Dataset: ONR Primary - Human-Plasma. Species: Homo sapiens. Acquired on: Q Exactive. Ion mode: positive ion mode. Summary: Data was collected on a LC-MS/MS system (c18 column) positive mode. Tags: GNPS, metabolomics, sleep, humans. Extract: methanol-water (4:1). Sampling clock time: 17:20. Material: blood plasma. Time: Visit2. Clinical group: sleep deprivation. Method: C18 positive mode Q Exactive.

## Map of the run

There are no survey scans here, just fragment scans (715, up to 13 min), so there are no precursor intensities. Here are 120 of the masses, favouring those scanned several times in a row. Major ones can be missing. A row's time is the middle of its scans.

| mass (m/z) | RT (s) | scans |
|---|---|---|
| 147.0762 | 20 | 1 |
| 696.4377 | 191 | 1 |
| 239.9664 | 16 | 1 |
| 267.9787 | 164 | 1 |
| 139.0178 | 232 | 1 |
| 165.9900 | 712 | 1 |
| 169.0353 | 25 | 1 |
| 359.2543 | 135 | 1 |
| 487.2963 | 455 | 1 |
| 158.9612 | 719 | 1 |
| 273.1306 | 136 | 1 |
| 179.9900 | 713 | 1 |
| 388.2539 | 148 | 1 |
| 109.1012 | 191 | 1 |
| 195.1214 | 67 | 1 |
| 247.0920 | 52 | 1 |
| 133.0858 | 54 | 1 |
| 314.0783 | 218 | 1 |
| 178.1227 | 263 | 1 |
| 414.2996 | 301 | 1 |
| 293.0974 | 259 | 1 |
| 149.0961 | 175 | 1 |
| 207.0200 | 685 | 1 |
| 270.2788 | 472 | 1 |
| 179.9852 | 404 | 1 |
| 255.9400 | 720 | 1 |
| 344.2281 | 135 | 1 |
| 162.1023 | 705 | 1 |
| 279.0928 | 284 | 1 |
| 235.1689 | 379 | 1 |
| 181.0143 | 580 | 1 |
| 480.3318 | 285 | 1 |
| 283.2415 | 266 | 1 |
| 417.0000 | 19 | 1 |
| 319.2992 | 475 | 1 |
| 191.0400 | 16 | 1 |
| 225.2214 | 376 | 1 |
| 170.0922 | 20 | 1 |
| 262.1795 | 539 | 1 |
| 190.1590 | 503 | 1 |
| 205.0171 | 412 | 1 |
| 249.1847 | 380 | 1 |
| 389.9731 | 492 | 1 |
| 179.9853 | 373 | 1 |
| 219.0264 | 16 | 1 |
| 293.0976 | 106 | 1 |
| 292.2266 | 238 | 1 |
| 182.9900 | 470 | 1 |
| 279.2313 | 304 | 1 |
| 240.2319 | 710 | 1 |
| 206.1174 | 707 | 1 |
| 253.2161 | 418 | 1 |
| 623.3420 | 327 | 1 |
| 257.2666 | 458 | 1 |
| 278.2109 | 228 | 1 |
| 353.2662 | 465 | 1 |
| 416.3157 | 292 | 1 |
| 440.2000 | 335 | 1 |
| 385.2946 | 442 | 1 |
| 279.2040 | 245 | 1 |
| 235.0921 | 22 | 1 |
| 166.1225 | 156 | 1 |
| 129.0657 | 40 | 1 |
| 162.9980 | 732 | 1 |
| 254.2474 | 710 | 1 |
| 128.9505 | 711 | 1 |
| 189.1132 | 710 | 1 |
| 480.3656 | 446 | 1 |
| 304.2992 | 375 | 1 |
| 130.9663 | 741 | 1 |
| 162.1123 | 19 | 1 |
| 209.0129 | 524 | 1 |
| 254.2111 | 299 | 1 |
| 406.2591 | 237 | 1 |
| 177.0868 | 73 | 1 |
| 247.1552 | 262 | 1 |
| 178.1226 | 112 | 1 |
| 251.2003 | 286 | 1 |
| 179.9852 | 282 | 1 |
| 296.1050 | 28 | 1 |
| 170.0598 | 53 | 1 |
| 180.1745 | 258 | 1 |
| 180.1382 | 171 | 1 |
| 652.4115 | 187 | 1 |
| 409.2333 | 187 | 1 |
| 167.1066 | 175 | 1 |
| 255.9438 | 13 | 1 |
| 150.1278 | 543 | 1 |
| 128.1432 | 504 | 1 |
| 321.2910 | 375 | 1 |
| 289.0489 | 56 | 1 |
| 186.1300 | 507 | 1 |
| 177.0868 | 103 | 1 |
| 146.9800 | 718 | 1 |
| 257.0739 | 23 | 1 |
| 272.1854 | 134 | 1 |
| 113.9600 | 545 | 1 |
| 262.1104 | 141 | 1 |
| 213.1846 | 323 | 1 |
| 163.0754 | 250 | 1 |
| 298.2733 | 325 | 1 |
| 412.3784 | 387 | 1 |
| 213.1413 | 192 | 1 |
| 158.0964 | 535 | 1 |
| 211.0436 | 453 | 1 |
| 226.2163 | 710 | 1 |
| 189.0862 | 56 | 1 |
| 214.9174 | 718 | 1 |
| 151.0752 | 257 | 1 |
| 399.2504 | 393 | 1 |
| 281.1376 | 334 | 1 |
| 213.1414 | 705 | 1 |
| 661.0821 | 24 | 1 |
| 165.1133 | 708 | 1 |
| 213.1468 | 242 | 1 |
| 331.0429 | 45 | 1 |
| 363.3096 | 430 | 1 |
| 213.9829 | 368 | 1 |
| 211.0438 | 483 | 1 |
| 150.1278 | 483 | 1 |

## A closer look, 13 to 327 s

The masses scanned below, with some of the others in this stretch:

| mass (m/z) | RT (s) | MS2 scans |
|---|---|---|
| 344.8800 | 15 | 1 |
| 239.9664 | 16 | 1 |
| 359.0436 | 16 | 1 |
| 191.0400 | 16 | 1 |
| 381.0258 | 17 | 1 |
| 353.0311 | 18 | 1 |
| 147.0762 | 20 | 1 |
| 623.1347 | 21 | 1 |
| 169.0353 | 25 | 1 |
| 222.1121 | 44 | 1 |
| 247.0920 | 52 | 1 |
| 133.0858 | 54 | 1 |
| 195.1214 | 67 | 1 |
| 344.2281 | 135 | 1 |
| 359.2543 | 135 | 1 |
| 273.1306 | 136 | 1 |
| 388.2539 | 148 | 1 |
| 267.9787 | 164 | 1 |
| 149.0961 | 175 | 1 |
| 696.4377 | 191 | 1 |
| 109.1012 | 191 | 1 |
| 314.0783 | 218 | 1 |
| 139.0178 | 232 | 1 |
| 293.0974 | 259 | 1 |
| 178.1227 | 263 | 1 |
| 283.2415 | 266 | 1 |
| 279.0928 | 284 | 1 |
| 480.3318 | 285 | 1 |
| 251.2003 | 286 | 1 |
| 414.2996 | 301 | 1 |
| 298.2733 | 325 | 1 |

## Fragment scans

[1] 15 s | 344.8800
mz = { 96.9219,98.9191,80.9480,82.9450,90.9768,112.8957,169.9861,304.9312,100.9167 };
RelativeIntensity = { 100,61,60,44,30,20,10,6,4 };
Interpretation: Likely inorganic or metal-containing ion. (p = 0.80)

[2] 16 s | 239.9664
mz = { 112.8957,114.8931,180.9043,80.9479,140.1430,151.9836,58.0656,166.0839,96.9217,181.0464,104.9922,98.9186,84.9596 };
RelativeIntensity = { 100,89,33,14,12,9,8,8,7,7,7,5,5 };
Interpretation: Likely inorganic or metal-containing ion. (p = 0.80)

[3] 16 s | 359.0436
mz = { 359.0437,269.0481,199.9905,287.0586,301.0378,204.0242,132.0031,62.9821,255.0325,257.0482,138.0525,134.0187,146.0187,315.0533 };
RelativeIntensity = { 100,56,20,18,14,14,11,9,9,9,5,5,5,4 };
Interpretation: Formula candidates: C15H11N4O5S+, score 0.36. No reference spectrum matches.

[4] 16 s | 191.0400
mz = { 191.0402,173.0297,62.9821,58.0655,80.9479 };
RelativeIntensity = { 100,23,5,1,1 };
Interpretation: Mass differences fit H2O to 173.0297. Formula: undetermined. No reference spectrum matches.

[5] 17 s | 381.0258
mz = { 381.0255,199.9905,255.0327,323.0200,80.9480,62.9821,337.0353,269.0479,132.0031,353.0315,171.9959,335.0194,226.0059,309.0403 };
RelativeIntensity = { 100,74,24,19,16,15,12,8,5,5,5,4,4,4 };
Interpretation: Mass differences fit CO2 to 337.0353. Ion formula probably C14H10ClF4N2O4+. (p = 0.64).
Chance of each structure for C14H9ClF4N2O4 [M+H]+: flufenpyr, Cc1c(C(F)(F)F)cnn(-c2cc(OCC(=O)O)c(Cl)cc2F)c1=O: 23%; none of these: 77%

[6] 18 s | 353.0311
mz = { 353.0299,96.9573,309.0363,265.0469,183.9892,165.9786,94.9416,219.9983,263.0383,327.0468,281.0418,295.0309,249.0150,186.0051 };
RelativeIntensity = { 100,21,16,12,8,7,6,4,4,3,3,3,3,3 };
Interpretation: Likely metal adduct ion. (p = 0.55)

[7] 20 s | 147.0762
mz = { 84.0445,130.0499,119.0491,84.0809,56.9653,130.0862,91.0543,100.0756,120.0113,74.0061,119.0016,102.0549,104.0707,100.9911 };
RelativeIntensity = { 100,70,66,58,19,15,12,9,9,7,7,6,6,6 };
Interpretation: Mass differences fit NH3 to 130.0499. [M+H]+ of C5H10N2O3, probably Glutamine, NC(=O)CCC(N)C(=O)O.

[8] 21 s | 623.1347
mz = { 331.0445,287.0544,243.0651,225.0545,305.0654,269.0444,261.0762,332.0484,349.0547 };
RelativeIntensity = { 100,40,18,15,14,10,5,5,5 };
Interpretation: Formula candidates: C26H27N2O16+, score 0.33. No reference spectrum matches.

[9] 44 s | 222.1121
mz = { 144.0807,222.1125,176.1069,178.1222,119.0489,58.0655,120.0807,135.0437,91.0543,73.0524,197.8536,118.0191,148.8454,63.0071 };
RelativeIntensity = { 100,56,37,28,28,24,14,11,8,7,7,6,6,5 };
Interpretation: Composition C12H16NO3+; not identified further. (p = 1.00). Class: Carboxylic acids and derivatives.
Chance of each structure for C12H17NO4 [M+H-H2O]+: CC(NC(Cc1ccccc1)C(=O)O)C(O)O: 18%; none of these: 82%

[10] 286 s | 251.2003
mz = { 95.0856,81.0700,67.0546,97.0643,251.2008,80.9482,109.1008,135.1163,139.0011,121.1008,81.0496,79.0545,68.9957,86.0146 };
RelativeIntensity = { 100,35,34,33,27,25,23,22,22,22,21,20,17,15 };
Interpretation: Composition C16H27O2+; not identified further. (p = 1.00).
Chance of each structure for C16H26O2 [M+H]+: 11-cyclopent-2-en-1-ylundec-9-enoic acid, O=C(O)CCCCCCCC=CCC1C=CCC1: 11%; 3E,8Z,11Z-Tetradecatrienyl acetate, CCC=CCC=CCCCC=CCCOC(C)=O: 4%; hexadeca-3,5-dienedial, O=CCC=CC=CCCCCCCCCCC=O: 4%; none of these: 81%

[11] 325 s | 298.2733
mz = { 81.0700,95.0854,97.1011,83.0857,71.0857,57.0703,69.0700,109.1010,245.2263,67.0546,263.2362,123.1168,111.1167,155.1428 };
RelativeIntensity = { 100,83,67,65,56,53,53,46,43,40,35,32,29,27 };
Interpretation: Composition C18H36NO2+; not identified further. (p = 1.00)

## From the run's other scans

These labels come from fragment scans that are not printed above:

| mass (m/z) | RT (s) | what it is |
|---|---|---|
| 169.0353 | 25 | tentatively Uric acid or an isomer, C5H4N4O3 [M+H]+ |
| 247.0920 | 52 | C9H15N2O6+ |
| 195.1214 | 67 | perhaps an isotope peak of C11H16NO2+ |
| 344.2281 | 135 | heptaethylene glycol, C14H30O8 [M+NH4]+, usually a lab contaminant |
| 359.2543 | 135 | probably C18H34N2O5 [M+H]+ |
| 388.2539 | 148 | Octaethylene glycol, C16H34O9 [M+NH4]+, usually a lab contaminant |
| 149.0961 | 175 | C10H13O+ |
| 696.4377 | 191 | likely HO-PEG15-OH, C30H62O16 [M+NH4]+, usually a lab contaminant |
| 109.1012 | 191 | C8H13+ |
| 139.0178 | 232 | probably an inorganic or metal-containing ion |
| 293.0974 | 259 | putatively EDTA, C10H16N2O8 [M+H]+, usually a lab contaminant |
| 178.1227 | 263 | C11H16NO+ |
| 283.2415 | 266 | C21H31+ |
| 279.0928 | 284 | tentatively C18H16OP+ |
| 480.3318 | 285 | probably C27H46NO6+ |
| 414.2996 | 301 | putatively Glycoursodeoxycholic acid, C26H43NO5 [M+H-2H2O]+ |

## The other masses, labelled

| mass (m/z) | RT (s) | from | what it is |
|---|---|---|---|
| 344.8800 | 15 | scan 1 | probably an inorganic or metal-containing ion |
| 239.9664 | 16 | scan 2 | probably an inorganic or metal-containing ion |
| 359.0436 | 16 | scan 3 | no label |
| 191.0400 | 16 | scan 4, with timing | probably [M+2Na-H]+ of the molecule that gives 147.0762 (likely Glutamine) |
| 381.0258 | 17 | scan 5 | tentatively C14H10ClF4N2O4+ |
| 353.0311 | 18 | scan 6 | probably a metal adduct ion |
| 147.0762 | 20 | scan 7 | likely Glutamine, C5H10N2O3 [M+H]+ |
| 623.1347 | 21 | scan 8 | no label |
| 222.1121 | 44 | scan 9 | C12H16NO3+ |
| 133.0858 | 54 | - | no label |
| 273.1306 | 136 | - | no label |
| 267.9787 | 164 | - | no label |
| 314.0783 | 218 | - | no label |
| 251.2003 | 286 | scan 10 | C16H27O2+ |
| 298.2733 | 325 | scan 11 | C18H36NO2+ |

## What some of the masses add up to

- At 20 s, 2 masses probably come from one molecule, likely Glutamine (C5H10N2O3): 147.0762 [M+H]+ and 191.0400 [M+2Na-H]+.